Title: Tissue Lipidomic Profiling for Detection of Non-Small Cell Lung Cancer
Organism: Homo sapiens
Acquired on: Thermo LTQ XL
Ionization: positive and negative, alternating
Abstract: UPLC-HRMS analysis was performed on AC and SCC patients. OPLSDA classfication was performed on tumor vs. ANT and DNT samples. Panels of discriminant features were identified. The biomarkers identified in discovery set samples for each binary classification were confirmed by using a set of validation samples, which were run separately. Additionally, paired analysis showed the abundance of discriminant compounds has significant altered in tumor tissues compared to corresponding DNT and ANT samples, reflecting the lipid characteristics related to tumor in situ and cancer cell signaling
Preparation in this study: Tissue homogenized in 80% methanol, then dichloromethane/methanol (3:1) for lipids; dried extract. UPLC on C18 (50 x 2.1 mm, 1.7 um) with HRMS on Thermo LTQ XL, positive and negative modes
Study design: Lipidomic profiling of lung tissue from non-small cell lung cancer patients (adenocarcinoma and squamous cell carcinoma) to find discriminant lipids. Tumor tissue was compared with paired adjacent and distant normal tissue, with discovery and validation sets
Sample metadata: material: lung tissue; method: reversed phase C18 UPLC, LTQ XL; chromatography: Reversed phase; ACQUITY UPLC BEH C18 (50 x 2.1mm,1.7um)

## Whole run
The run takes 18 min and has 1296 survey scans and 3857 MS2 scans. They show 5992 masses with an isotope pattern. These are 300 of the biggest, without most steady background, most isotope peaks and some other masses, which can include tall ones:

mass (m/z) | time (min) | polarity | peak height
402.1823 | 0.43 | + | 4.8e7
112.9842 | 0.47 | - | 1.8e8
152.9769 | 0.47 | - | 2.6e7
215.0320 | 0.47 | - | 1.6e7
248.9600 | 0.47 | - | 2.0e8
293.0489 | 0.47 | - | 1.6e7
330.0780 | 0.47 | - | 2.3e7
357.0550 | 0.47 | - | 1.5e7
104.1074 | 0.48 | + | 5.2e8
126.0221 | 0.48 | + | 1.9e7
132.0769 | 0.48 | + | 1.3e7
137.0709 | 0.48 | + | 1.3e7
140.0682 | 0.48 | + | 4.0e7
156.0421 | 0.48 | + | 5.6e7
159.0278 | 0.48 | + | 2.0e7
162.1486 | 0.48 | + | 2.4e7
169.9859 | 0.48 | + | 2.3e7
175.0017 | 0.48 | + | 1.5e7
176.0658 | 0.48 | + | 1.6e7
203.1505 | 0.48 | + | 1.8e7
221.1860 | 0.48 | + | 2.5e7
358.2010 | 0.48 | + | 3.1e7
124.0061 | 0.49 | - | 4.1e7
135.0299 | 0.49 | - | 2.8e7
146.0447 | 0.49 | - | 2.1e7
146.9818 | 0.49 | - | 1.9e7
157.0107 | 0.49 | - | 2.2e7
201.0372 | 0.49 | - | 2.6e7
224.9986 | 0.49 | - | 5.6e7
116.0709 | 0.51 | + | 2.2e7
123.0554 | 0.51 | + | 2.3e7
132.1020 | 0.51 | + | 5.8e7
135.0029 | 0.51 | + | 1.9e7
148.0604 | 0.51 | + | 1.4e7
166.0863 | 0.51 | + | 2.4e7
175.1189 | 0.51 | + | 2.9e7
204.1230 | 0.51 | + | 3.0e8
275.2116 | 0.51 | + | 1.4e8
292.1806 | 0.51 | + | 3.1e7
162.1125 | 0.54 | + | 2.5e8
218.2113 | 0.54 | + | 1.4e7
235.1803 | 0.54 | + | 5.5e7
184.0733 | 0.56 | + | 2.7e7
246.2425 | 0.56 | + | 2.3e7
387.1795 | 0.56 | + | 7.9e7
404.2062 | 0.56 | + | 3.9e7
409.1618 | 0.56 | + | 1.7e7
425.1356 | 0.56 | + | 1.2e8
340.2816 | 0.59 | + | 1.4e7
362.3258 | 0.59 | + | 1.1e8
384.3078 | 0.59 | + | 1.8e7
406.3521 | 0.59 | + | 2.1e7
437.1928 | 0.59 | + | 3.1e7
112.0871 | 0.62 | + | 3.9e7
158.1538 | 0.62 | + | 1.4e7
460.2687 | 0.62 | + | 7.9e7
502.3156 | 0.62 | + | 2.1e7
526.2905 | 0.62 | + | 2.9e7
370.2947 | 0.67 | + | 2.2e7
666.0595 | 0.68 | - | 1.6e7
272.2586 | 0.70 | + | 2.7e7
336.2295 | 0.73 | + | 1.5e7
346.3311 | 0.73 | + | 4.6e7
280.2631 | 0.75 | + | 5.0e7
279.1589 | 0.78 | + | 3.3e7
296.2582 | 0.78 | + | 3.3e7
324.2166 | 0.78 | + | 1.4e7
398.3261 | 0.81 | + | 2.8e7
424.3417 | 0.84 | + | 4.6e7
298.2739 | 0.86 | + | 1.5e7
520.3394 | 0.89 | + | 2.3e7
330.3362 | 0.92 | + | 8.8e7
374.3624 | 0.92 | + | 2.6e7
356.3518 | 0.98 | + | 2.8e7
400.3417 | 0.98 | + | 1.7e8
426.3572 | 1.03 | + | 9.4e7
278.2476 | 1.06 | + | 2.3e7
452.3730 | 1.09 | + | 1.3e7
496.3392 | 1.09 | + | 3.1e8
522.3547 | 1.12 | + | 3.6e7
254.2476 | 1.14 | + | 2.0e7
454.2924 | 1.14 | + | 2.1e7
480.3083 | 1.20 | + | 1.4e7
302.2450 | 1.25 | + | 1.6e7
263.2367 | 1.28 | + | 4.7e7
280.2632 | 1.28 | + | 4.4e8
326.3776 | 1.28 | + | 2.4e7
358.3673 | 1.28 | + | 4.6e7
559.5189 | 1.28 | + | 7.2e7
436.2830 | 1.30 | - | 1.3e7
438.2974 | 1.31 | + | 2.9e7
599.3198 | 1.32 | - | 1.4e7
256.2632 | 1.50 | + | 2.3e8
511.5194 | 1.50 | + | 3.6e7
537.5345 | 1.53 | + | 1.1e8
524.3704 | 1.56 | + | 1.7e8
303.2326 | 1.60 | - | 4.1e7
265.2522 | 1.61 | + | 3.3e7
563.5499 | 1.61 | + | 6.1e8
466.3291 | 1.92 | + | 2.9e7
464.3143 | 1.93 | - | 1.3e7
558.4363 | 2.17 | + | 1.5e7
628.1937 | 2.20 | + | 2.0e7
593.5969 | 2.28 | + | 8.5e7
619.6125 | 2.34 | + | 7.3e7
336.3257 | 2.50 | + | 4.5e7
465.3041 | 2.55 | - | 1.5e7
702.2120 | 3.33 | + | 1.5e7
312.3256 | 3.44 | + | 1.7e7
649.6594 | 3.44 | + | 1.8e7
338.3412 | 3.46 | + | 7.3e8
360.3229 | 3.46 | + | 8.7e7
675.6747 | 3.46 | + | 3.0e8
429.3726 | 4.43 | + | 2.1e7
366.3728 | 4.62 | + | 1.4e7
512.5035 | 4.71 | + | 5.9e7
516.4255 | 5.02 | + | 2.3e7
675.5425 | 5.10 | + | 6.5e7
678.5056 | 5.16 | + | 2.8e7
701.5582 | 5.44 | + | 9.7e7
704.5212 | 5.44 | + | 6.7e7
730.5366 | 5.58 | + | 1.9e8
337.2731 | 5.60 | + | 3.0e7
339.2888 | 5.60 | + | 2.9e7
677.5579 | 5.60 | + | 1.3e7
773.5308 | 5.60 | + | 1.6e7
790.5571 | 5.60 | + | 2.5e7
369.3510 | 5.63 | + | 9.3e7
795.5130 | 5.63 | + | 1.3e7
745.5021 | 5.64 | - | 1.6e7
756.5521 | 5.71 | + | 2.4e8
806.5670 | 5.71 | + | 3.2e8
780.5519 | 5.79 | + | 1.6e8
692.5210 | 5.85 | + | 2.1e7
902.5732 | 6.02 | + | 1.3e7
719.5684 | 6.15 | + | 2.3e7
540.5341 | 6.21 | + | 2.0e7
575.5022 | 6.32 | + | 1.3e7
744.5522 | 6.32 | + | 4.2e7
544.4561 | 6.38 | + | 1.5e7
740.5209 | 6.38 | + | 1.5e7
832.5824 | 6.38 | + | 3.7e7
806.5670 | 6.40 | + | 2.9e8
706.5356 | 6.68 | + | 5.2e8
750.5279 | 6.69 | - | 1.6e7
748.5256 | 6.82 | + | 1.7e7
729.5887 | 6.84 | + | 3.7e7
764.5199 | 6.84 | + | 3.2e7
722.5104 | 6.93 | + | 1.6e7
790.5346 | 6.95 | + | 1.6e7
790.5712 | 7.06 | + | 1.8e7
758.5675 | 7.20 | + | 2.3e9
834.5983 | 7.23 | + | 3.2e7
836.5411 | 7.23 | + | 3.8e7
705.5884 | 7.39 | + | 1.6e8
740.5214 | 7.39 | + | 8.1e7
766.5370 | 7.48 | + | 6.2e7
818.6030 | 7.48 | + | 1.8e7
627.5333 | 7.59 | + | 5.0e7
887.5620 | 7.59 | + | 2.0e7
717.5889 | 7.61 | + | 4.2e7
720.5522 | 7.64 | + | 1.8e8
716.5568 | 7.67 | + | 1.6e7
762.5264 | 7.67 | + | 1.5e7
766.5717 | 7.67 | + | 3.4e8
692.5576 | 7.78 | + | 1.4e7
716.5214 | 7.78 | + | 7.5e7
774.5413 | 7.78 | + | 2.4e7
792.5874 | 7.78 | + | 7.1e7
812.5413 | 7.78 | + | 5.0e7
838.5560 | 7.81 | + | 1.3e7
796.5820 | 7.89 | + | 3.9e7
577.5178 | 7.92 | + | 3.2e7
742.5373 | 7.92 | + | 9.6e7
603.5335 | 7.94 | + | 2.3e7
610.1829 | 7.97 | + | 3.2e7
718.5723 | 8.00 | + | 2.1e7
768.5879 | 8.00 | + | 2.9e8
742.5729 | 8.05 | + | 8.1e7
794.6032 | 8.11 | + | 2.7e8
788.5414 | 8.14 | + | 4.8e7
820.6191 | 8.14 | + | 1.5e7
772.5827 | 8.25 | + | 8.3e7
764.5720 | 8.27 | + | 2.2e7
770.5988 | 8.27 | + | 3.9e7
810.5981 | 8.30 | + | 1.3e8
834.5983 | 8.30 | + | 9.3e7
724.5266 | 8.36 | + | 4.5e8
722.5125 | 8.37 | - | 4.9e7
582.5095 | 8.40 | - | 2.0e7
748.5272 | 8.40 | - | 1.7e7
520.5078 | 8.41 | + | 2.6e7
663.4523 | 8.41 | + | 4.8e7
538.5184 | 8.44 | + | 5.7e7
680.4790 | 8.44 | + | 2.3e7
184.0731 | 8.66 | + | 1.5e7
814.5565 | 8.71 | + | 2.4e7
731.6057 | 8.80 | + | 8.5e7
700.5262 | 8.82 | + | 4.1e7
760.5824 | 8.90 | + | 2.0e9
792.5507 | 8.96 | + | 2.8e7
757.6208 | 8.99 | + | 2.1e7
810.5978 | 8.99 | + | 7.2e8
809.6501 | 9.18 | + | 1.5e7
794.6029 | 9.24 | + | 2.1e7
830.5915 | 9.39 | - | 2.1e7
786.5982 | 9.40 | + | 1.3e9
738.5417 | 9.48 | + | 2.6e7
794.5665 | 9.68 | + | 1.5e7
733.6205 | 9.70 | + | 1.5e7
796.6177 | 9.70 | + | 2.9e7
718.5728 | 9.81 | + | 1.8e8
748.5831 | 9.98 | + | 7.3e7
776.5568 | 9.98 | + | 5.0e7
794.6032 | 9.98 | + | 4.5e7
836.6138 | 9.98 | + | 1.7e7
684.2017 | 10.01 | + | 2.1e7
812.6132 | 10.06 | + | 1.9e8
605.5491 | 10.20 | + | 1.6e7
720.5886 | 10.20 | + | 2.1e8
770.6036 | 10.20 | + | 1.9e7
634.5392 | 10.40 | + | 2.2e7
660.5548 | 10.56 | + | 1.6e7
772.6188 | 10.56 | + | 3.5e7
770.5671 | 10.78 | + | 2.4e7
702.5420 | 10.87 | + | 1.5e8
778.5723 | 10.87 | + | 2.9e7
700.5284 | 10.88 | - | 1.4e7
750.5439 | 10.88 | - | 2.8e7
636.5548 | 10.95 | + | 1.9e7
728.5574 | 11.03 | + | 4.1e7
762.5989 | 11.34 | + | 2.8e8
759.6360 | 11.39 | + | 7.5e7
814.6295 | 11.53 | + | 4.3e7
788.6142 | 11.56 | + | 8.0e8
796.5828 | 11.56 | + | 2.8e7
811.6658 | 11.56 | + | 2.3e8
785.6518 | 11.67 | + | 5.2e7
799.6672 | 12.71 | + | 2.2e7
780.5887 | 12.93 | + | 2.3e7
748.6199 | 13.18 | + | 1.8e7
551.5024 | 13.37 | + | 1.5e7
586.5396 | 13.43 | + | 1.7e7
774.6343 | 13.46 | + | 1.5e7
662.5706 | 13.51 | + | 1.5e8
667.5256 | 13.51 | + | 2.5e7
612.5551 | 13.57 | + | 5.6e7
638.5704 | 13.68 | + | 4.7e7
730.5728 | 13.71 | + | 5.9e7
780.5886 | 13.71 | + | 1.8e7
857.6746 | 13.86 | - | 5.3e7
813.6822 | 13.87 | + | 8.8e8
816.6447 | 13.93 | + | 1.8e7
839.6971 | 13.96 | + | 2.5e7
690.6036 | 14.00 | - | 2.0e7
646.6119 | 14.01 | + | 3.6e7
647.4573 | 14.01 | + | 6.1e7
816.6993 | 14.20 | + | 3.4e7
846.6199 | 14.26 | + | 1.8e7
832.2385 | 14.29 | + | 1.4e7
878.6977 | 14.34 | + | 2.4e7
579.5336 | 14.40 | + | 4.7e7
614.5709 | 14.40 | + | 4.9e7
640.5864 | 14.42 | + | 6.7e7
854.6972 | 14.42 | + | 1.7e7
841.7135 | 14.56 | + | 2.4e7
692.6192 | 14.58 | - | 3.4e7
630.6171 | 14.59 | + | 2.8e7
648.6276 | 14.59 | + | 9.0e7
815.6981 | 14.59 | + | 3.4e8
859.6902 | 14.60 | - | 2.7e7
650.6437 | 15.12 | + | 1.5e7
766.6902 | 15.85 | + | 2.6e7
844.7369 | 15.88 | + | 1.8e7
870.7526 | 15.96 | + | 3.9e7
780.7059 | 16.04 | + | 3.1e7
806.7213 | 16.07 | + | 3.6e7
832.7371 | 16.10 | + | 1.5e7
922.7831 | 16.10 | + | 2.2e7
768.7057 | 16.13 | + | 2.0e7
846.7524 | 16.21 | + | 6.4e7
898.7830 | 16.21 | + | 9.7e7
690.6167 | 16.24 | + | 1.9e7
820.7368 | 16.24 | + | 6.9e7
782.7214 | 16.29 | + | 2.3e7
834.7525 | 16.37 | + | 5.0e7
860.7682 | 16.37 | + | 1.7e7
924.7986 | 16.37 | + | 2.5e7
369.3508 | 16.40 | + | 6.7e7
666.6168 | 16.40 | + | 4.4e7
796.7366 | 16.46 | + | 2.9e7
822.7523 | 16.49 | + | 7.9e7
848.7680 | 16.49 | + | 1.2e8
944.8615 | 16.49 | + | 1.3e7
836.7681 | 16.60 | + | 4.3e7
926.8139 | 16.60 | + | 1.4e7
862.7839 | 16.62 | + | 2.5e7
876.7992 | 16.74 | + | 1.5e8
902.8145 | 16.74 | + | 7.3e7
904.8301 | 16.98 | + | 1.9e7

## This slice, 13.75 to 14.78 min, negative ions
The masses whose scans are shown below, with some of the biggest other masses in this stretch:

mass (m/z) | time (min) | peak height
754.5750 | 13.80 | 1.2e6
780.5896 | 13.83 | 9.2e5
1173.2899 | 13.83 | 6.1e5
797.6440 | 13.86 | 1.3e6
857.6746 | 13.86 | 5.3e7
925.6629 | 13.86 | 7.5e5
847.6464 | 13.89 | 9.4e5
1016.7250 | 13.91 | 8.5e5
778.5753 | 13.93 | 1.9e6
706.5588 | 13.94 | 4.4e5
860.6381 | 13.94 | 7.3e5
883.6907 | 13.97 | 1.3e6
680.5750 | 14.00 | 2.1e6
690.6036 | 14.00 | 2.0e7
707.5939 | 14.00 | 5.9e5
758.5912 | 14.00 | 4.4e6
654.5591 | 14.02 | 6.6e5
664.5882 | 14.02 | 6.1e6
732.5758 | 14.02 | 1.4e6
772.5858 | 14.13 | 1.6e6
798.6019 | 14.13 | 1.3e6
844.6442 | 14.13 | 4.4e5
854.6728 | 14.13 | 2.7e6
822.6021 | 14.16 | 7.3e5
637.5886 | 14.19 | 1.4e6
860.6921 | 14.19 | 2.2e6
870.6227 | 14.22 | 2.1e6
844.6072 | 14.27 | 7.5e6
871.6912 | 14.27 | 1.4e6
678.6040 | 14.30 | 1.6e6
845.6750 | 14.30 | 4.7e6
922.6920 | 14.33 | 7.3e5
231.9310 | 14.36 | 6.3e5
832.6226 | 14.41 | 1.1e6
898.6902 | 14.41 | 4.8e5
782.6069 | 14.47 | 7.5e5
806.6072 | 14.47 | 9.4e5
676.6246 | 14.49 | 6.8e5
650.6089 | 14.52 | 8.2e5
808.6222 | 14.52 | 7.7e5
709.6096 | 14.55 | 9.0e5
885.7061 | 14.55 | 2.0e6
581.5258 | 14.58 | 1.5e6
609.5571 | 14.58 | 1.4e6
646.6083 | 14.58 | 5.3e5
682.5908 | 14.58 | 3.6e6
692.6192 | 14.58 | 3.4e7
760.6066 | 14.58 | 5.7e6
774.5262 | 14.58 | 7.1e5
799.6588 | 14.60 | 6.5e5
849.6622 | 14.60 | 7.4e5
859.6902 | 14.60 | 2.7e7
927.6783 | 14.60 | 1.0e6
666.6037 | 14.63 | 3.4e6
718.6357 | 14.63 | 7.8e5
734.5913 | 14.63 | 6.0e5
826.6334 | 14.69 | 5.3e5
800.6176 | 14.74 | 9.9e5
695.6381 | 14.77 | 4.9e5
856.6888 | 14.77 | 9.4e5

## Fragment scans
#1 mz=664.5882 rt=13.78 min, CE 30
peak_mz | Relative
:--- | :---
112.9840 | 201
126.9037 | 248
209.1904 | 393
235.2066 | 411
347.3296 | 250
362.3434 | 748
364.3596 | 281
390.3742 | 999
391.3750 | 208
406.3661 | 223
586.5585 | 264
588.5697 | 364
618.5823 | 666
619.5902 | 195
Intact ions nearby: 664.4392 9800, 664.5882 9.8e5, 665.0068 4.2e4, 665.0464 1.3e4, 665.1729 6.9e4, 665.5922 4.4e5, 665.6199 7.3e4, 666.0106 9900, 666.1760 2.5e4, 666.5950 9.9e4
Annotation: Precursor ion composition C41H78NO5-; no structure assigned.
Assigned peaks: 209.1904 = C14H25O-; 235.2066 = C16H27O-; 362.3434 = C24H44NO-; 364.3596 = C24H46NO-; 390.3742 = C26H48NO-; 586.5585 = C39H72NO2- (C2H6O3 lost); 588.5697 = C39H74NO2- (C2H4O3 lost); 618.5823 = C40H76NO3- (CH2O2 lost)

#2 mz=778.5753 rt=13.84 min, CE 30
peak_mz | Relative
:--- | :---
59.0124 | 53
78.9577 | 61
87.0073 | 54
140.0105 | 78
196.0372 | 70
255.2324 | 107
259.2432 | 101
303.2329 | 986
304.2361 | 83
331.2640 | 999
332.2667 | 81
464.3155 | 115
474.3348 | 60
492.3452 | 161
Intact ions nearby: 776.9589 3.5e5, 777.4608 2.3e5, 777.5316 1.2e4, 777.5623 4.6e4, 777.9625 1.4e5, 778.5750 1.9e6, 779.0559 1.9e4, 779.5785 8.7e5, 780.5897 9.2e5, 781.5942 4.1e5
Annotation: The ion is C45H81NO7P-. Estimated probability 1.00. Likely class: Glycerophospholipids.
Assigned peaks: 196.0372 = C5H11NO5P-; 255.2324 = C16H31O2-; 259.2432 = C19H31-; 303.2329 = C20H31O2-; 331.2640 = C22H35O2-; 464.3155 = C23H47NO6P-; 474.3348 = C25H49NO5P-; 492.3452 = C25H51NO6P-

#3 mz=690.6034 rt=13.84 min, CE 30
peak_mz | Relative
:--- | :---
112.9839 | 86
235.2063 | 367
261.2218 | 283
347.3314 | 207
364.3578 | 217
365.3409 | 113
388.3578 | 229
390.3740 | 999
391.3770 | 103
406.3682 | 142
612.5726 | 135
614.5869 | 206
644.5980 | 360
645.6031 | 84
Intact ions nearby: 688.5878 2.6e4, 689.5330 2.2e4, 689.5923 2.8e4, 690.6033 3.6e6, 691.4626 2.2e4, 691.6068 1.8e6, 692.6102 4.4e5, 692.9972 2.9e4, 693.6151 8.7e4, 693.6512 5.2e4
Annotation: The ion is C43H80NO5-. Estimated probability 1.00.
Assigned peaks: 235.2063 = C16H27O-; 261.2218 = C18H29O-; 347.3314 = C24H43O-; 364.3578 = C24H46NO-; 365.3409 = C24H45O2-; 388.3578 = C26H46NO-; 390.3740 = C26H48NO-; 406.3682 = C26H48NO2-; 612.5726 = C41H74NO2- (C2H6O3 lost); 614.5869 = C41H76NO2- (C2H4O3 lost); 644.5980 = C42H78NO3- (CH2O2 lost)

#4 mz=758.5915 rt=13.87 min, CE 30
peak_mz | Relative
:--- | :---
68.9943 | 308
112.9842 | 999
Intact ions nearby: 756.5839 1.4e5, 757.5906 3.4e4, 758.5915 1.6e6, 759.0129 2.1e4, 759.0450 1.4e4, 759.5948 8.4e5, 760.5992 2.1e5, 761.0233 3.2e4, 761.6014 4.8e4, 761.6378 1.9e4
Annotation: Elutes with scan 3, and together they fit one molecule, C42H79NO3, as [M+HCOO]- there and [M+HCOO+HCOONa]- here. So this ion is probably C44H81NNaO7-.

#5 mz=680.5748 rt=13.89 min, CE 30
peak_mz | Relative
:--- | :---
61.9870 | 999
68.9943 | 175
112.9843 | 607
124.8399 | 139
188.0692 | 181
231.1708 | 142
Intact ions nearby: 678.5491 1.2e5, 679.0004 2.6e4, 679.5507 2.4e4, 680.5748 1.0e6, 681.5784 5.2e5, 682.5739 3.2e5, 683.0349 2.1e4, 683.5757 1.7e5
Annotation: Elutes with scan 3, and the two masses fit one molecule, C42H79NO3, as [M+HCOO]- there and [M+Cl]- here. Without that clue: Reads as inorganic or metal-containing ion. Estimated probability 0.65.

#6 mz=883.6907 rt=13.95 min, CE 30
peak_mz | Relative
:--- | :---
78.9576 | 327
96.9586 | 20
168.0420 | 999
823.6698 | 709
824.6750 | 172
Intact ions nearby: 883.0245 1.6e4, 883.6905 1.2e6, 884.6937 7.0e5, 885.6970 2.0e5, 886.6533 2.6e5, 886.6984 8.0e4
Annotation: Level 3: SM 44:3;O2 | C49H95N2O6P | [M+HCOO]-. Only the total of carbons and double bonds is known.
Assigned peaks: 168.0420 = C4H11NO4P-; 823.6698 = C48H92N2O6P- (C2H4O2 lost)

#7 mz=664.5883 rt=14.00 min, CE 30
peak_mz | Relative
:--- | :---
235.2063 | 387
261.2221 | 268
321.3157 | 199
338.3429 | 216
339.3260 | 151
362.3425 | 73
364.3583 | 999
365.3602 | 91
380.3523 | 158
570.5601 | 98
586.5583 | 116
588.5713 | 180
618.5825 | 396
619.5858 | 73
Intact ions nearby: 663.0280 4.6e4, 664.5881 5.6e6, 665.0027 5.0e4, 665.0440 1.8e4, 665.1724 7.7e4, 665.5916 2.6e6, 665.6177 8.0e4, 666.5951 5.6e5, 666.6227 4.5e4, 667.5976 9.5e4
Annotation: Precursor ion composition C41H78NO5-; no structure assigned.
Assigned peaks: 235.2063 = C16H27O-; 261.2221 = C18H29O-; 321.3157 = C22H41O-; 338.3429 = C22H44NO-; 339.3260 = C22H43O2-; 362.3425 = C24H44NO-; 364.3583 = C24H46NO-; 380.3523 = C24H46NO2-; 570.5601 = C39H72NO- (C2H6O4 lost); 586.5583 = C39H72NO2- (C2H6O3 lost); 588.5713 = C39H74NO2- (C2H4O3 lost); 618.5825 = C40H76NO3- (CH2O2 lost)

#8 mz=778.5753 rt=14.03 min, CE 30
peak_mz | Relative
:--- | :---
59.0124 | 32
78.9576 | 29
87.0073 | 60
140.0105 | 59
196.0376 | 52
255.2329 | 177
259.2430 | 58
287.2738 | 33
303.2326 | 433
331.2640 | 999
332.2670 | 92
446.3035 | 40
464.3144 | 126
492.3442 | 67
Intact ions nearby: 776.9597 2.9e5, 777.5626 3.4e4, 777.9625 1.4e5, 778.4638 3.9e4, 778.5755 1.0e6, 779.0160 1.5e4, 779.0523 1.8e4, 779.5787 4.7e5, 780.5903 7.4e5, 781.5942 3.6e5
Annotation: The ion is C45H81NO7P-. Estimated probability 1.00. Likely class: Glycerophospholipids.
Assigned peaks: 196.0376 = C5H11NO5P-; 255.2329 = C16H31O2-; 259.2430 = C19H31-; 303.2326 = C20H31O2-; 331.2640 = C22H35O2-; 446.3035 = C23H45NO5P-; 464.3144 = C23H47NO6P-; 492.3442 = C25H51NO6P-

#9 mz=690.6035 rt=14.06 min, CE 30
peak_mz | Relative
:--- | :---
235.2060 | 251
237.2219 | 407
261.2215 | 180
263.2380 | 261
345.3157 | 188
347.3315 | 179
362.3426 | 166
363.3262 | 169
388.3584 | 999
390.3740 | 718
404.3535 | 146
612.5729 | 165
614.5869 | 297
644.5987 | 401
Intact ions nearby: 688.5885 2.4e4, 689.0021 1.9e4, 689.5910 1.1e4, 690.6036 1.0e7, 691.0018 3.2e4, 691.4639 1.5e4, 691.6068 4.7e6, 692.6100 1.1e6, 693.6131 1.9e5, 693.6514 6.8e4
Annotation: The ion is C43H80NO5-. Estimated probability 0.99. Likely class: Sphingolipids.
Assigned peaks: 235.2060 = C16H27O-; 237.2219 = C16H29O-; 261.2215 = C18H29O-; 263.2380 = C18H31O-; 345.3157 = C24H41O-; 347.3315 = C24H43O-; 362.3426 = C24H44NO-; 363.3262 = C24H43O2-; 388.3584 = C26H46NO-; 390.3740 = C26H48NO-; 404.3535 = C26H46NO2-; 612.5729 = C41H74NO2- (C2H6O3 lost); 614.5869 = C41H76NO2- (C2H4O3 lost); 644.5987 = C42H78NO3- (CH2O2 lost)

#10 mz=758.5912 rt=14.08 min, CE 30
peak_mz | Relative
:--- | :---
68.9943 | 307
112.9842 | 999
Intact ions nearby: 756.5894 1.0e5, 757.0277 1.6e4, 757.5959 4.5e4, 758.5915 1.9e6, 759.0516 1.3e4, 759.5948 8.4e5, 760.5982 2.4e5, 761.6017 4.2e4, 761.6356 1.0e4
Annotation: This mass peaks at the same time as that of scan 3, and the two masses fit one molecule, C42H79NO3, as [M+HCOO]- there and [M+HCOO+HCOONa]- here. The ion is then C44H81NNaO7-.

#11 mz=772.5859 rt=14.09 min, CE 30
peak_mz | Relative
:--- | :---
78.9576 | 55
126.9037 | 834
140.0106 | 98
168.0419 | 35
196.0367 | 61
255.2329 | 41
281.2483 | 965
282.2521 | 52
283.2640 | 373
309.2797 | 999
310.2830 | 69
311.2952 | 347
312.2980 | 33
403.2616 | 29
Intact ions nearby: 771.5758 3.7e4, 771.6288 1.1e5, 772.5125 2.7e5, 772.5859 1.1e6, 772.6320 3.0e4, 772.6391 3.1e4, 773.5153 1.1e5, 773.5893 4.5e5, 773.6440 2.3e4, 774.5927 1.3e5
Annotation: Fragments are those of a phosphatidylethanolamine. Mass fits PE 38:1, C43H84NO8P, as [M-H]-.
Assigned peaks: 255.2329 = C16H31O2-; 281.2483 = C18H33O2-; 283.2640 = C18H35O2-; 309.2797 = C20H37O2-; 311.2952 = C20H39O2-

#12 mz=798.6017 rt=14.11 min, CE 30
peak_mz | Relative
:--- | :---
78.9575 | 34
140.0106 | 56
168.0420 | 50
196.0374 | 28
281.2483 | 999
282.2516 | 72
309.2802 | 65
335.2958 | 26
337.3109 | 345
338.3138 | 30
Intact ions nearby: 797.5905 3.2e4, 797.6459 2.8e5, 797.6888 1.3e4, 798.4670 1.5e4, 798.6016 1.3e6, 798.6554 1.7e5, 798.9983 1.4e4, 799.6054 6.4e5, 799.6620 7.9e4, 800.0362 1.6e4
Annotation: Level 3: PE 18:1_22:1 | C45H86NO8P | [M-H]-.
Assigned peaks: 168.0420 = C4H11NO4P-; 281.2483 = C18H33O2-; 309.2802 = C20H37O2-; 337.3109 = C22H41O2-

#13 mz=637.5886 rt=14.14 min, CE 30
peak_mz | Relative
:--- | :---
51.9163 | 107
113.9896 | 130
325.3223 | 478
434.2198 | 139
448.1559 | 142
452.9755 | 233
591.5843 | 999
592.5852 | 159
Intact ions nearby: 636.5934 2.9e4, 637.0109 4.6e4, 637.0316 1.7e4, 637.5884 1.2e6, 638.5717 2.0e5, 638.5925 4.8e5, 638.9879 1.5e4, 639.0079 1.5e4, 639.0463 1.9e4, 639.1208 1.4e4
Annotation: The ion is C39H77N2O4-. Estimated probability 0.96.
Assigned peaks: 325.3223 = C20H41N2O-; 591.5843 = C38H75N2O2- (CH2O2 lost)

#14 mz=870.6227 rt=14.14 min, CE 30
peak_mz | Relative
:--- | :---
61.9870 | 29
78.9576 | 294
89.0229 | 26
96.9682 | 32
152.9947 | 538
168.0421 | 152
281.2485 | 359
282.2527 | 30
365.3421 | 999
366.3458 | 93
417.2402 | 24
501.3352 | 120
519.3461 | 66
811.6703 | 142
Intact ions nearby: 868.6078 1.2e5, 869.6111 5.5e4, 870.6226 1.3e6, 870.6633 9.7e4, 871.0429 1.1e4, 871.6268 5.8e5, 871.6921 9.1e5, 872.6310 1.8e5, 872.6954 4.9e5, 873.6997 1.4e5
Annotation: Tentative composition C48H89NO10P-. Estimated probability 0.90. Likely class: Glycerophospholipids.
Assigned peaks: 152.9947 = C3H6O5P-; 168.0421 = C4H11NO4P-; 281.2485 = C18H33O2-; 365.3421 = C24H45O2-; 501.3352 = C27H50O6P-; 519.3461 = C27H52O7P-

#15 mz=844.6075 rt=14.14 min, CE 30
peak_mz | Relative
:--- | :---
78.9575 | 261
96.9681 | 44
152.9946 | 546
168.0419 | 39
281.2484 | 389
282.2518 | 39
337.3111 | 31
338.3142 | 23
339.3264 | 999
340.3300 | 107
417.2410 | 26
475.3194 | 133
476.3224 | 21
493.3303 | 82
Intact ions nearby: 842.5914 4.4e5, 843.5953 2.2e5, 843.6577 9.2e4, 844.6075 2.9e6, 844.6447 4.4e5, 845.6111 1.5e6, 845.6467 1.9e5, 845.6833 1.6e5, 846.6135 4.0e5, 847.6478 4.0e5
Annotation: The ion is C46H87NO10P-. Estimated probability 0.99. Likely class: Glycerophospholipids.
Assigned peaks: 281.2484 = C18H33O2-; 339.3264 = C22H43O2-; 475.3194 = C25H48O6P-; 493.3303 = C25H50O7P-

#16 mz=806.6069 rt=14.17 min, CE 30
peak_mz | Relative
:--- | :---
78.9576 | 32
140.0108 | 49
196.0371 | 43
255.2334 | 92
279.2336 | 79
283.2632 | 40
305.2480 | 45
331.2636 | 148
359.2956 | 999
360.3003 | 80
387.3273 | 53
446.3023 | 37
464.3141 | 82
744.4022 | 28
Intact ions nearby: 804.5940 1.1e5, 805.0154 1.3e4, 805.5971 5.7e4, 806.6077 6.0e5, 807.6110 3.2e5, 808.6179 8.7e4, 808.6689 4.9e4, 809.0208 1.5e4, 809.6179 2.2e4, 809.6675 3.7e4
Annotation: The ion is C47H85NO7P-. Estimated probability 0.92. Likely class: Glycerophospholipids.
Assigned peaks: 140.0108 = C2H7NO4P-; 196.0371 = C5H11NO5P-; 255.2334 = C16H31O2-; 279.2336 = C18H31O2-; 305.2480 = C20H33O2-; 331.2636 = C22H35O2-; 359.2956 = C24H39O2-; 387.3273 = C26H43O2-; 464.3141 = C23H47NO6P-

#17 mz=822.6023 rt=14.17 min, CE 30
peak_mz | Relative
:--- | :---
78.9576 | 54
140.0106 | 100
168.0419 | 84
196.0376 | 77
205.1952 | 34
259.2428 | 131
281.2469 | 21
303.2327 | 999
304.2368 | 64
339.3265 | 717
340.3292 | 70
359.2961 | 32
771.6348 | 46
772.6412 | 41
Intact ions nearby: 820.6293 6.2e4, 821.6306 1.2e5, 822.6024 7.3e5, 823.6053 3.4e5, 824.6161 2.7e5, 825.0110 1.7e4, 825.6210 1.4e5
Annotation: Fragments are those of a phosphatidylethanolamine. Mass fits PE 20:4_22:0, C47H86NO8P, as [M-H]-.
Assigned peaks: 196.0376 = C5H11NO5P-; 259.2428 = C19H31-; 303.2327 = C20H31O2-; 339.3265 = C22H43O2-

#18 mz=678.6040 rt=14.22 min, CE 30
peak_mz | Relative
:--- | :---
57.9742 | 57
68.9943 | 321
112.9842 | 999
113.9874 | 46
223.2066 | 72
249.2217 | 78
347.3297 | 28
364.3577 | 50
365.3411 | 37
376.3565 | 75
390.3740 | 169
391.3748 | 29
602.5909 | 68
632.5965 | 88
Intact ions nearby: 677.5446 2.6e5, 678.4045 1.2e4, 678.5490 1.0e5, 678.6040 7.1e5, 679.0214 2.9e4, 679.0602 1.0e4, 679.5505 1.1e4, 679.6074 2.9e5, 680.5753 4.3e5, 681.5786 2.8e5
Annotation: Tentative composition C42H80NO5-. Much of the strong signal is not assigned to this ion.

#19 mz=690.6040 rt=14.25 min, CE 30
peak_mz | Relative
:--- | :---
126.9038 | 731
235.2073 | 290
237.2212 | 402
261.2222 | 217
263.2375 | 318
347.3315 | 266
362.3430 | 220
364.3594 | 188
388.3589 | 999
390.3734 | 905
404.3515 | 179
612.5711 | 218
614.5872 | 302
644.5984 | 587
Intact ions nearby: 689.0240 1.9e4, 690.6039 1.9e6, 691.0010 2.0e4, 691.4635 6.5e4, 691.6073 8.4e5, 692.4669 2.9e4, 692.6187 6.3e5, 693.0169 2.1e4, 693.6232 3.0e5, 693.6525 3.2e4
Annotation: The ion is C43H80NO5-. Estimated probability 0.99. Likely class: Sphingolipids.
Assigned peaks: 235.2073 = C16H27O-; 237.2212 = C16H29O-; 261.2222 = C18H29O-; 263.2375 = C18H31O-; 347.3315 = C24H43O-; 362.3430 = C24H44NO-; 364.3594 = C24H46NO-; 388.3589 = C26H46NO-; 390.3734 = C26H48NO-; 404.3515 = C26H46NO2-; 612.5711 = C41H74NO2- (C2H6O3 lost); 614.5872 = C41H76NO2- (C2H4O3 lost); 644.5984 = C42H78NO3- (CH2O2 lost)

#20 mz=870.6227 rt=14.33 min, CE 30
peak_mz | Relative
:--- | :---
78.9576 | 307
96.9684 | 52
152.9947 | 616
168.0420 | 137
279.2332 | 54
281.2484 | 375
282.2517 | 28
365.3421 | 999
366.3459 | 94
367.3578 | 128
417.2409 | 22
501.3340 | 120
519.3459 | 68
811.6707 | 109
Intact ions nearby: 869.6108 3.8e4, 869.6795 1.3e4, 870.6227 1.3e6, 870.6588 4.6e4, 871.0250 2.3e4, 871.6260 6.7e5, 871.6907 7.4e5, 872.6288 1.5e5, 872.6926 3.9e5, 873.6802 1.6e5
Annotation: Tentative composition C48H89NO10P-. Estimated probability 0.90. Likely class: Glycerophospholipids.
Assigned peaks: 152.9947 = C3H6O5P-; 168.0420 = C4H11NO4P-; 279.2332 = C18H31O2-; 281.2484 = C18H33O2-; 365.3421 = C24H45O2-; 367.3578 = C24H47O2-; 501.3340 = C27H50O6P-; 519.3459 = C27H52O7P-

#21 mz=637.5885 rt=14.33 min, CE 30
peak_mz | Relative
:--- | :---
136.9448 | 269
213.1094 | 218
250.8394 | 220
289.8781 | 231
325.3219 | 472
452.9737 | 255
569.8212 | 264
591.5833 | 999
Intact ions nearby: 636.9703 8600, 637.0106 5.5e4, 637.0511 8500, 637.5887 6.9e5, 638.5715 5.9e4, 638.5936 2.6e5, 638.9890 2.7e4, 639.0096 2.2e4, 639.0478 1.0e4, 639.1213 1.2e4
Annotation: The ion is C39H77N2O4-. Estimated probability 0.93.
Assigned peaks: 325.3219 = C20H41N2O-; 591.5833 = C38H75N2O2- (CH2O2 lost)

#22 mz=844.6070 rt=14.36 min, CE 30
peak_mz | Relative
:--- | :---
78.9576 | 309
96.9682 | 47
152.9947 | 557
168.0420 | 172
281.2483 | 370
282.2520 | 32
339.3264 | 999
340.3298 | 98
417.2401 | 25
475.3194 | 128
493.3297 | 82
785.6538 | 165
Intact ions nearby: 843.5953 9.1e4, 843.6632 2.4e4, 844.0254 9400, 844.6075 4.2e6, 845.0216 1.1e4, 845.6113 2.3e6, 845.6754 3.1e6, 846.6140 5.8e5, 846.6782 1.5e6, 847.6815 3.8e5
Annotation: Likely formula C46H88NO10P ([M-H]-, ion C46H87NO10P-). Estimated probability 0.95. Likely class: Glycerophospholipids.
Assigned peaks: 152.9947 = C3H6O5P-; 168.0420 = C4H11NO4P-; 281.2483 = C18H33O2-; 339.3264 = C22H43O2-; 475.3194 = C25H48O6P-; 493.3297 = C25H50O7P-

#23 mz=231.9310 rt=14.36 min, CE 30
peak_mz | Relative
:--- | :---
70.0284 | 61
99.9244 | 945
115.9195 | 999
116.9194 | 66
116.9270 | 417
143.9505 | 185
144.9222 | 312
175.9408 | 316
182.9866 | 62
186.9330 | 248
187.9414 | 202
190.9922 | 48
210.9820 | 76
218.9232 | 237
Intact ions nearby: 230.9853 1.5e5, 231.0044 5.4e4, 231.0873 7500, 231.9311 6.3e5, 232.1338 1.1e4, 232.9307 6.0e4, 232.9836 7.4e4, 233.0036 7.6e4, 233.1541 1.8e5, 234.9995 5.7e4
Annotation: Reads as inorganic or metal-containing ion. Estimated probability 0.80.

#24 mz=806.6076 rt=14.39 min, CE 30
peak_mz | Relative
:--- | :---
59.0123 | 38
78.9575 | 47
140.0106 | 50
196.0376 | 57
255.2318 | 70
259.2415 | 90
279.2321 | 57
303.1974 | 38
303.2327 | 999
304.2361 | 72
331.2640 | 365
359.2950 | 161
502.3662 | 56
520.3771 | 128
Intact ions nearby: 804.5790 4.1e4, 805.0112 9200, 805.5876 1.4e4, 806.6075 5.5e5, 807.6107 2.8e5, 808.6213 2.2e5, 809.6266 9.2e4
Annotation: Tentative composition C47H85NO7P-. Estimated probability 0.89. Likely class: Glycerophospholipids.
Assigned peaks: 196.0376 = C5H11NO5P-; 255.2318 = C16H31O2-; 279.2321 = C18H31O2-; 303.2327 = C20H31O2-; 331.2640 = C22H35O2-; 359.2950 = C24H39O2-; 502.3662 = C27H53NO5P-; 520.3771 = C27H55NO6P-

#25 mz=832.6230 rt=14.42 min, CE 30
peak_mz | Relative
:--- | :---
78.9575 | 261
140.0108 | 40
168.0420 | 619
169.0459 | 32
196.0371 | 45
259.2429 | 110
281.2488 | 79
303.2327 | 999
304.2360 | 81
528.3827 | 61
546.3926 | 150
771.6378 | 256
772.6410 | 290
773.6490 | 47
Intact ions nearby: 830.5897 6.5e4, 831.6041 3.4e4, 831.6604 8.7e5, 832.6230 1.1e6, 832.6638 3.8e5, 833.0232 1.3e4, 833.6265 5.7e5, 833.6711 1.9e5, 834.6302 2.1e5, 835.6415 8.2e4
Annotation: Likely formula C49H88NO7P ([M-H]-, ion C49H87NO7P-). Estimated probability 0.90. Likely class: Glycerophospholipids.
Assigned peaks: 140.0108 = C2H7NO4P-; 168.0420 = C4H11NO4P-; 196.0371 = C5H11NO5P-; 259.2429 = C19H31-; 281.2488 = C18H33O2-; 303.2327 = C20H31O2-; 528.3827 = C29H55NO5P-; 546.3926 = C29H57NO6P-

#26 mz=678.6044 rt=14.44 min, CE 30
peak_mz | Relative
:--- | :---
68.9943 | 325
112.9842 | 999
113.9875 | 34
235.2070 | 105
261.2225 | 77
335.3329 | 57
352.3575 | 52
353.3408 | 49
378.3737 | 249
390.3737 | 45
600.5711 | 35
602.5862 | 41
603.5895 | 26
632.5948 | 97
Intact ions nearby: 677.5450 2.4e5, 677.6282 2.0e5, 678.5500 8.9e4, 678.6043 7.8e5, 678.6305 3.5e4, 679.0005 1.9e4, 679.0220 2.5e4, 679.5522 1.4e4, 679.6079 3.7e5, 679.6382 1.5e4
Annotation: Tentative composition C42H80NO5-. Much of the strong signal is not assigned to this ion.

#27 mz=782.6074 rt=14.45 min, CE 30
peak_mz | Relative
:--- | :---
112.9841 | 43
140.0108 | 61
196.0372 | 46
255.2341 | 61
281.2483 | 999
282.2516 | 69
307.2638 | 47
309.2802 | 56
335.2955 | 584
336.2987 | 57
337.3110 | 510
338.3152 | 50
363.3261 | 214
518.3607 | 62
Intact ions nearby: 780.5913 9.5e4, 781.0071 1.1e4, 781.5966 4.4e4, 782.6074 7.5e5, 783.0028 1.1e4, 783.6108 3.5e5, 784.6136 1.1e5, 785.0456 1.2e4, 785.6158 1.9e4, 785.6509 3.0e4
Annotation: Likely formula C45H86NO7P ([M-H]-, ion C45H85NO7P-). Estimated probability 0.95. Likely class: Glycerophospholipids.
Assigned peaks: 140.0108 = C2H7NO4P-; 196.0372 = C5H11NO5P-; 281.2483 = C18H33O2-; 307.2638 = C20H35O2-; 309.2802 = C20H37O2-; 335.2955 = C22H39O2-; 337.3110 = C22H41O2-; 363.3261 = C24H43O2-; 518.3607 = C27H53NO6P-

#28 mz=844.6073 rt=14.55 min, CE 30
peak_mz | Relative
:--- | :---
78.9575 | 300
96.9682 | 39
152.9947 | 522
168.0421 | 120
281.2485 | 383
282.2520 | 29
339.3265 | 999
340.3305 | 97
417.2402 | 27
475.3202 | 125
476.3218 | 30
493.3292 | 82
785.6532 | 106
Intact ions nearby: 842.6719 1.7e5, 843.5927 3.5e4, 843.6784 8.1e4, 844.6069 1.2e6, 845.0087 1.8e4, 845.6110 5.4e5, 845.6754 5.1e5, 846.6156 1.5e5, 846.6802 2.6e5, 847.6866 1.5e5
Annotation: Likely formula C46H88NO10P ([M-H]-, ion C46H87NO10P-). Estimated probability 0.95. Likely class: Glycerophospholipids.
Assigned peaks: 152.9947 = C3H6O5P-; 168.0421 = C4H11NO4P-; 281.2485 = C18H33O2-; 339.3265 = C22H43O2-; 475.3202 = C25H48O6P-; 493.3292 = C25H50O7P-

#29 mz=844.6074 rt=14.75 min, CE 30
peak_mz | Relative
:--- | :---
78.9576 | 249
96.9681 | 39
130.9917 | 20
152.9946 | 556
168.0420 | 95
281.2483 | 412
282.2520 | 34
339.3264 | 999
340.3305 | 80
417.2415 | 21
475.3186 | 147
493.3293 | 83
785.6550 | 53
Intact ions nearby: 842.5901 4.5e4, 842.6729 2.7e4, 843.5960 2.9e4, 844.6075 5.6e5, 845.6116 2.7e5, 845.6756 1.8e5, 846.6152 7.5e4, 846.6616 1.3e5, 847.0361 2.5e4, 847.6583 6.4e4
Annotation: Likely formula C46H88NO10P ([M-H]-, ion C46H87NO10P-). Estimated probability 0.95. Likely class: Glycerophospholipids.
Assigned peaks: 168.0420 = C4H11NO4P-; 281.2483 = C18H33O2-; 339.3264 = C22H43O2-; 475.3186 = C25H48O6P-; 493.3293 = C25H50O7P-

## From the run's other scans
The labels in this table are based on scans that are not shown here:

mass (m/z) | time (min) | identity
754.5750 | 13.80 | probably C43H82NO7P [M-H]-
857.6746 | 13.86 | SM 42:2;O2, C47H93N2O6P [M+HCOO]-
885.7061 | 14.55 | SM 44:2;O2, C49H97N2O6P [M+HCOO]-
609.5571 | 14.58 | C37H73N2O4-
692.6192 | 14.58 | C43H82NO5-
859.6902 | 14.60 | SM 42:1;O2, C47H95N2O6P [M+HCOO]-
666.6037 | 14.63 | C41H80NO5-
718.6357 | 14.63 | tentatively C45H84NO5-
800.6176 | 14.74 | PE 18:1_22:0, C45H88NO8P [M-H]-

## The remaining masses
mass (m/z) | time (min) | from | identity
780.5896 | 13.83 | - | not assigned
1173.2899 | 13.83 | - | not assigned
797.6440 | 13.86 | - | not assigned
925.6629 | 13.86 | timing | probably [M+HCOO+HCOONa]- of the molecule that gives 857.6746 (SM 42:2;O2)
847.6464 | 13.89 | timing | probably [M+Cl]- of the molecule that gives 857.6746 (SM 42:2;O2)
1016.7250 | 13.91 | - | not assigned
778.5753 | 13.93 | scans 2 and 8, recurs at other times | C45H81NO7P- (perhaps background, or a peak's tail)
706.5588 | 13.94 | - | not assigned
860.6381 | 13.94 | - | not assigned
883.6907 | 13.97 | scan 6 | SM 44:3;O2, C49H95N2O6P [M+HCOO]-
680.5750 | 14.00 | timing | probably [M+Cl]- of the molecule that gives 690.6036 (C42H79NO3)
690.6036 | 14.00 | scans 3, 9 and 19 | C43H80NO5-, which with 680.5750, 707.5939 and 758.5912 fits [M+HCOO]- of C42H79NO3
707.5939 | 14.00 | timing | probably [M+NO3]- of the molecule that gives 690.6036 (C42H79NO3)
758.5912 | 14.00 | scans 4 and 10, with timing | probably [M+HCOO+HCOONa]- of the molecule that gives 690.6036 (C42H79NO3)
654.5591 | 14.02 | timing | probably [M+Cl]- of the molecule that gives 664.5882 (C40H77NO3)
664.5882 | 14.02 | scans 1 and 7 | C41H78NO5-, which with 654.5591 and 732.5758 fits [M+HCOO]- of C40H77NO3
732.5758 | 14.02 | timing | probably [M+HCOO+HCOONa]- of the molecule that gives 664.5882 (C40H77NO3)
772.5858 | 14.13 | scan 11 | PE 38:1, C43H84NO8P [M-H]-
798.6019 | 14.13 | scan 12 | PE 18:1_22:1, C45H86NO8P [M-H]-
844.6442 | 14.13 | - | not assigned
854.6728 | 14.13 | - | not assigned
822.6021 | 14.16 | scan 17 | PE 20:4_22:0, C47H86NO8P [M-H]-
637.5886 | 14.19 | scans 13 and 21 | C39H77N2O4-
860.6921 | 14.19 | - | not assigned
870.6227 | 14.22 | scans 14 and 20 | tentatively C48H89NO10P-
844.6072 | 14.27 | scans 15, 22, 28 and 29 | probably C46H88NO10P [M-H]-
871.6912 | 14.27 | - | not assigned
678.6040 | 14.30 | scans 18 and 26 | tentatively C42H80NO5- (the spectrum may be mixed)
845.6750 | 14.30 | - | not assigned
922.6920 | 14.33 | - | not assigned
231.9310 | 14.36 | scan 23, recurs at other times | probably an inorganic or metal-containing ion (perhaps background, or a peak's tail)
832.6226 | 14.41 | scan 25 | probably C49H88NO7P [M-H]-
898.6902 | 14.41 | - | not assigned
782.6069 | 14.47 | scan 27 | probably C45H86NO7P [M-H]-
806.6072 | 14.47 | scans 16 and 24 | C47H85NO7P-
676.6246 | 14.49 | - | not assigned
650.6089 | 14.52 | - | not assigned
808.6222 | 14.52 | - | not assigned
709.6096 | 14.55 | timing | probably [M+NO3]- of the molecule that gives 692.6192 (C42H81NO3)
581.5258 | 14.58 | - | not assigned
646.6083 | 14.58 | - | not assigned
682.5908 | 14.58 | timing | probably [M+Cl]- of the molecule that gives 692.6192 (C42H81NO3)
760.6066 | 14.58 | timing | probably [M+HCOO+HCOONa]- of the molecule that gives 692.6192 (C42H81NO3)
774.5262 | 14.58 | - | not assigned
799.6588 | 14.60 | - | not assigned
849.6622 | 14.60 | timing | probably [M+Cl]- of the molecule that gives 859.6902 (SM 42:1;O2)
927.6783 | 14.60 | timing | probably [M+HCOO+HCOONa]- of the molecule that gives 859.6902 (SM 42:1;O2)
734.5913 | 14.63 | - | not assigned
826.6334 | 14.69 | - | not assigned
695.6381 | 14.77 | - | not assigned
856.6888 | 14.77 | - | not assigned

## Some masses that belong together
- At 13.86 min, 3 masses probably come from one molecule, SM 42:2;O2 (C47H93N2O6P): 857.6746 [M+HCOO]-, 847.6464 [M+Cl]- and 925.6629 [M+HCOO+HCOONa]-.
- At 14.00 min, 4 masses probably come from one molecule, C42H79NO3: 690.6036 [M+HCOO]-, 680.5750 [M+Cl]-, 707.5939 [M+NO3]- and 758.5912 [M+HCOO+HCOONa]-.
- At 14.02 min, 3 masses probably come from one molecule, C40H77NO3: 664.5882 [M+HCOO]-, 654.5591 [M+Cl]- and 732.5758 [M+HCOO+HCOONa]-.
- At 14.58 min, 4 masses probably come from one molecule, C42H81NO3: 692.6192 [M+HCOO]-, 682.5908 [M+Cl]-, 709.6096 [M+NO3]- and 760.6066 [M+HCOO+HCOONa]-.
- At 14.60 min, 3 masses probably come from one molecule, SM 42:1;O2 (C47H95N2O6P): 859.6902 [M+HCOO]-, 849.6622 [M+Cl]- and 927.6783 [M+HCOO+HCOONa]-.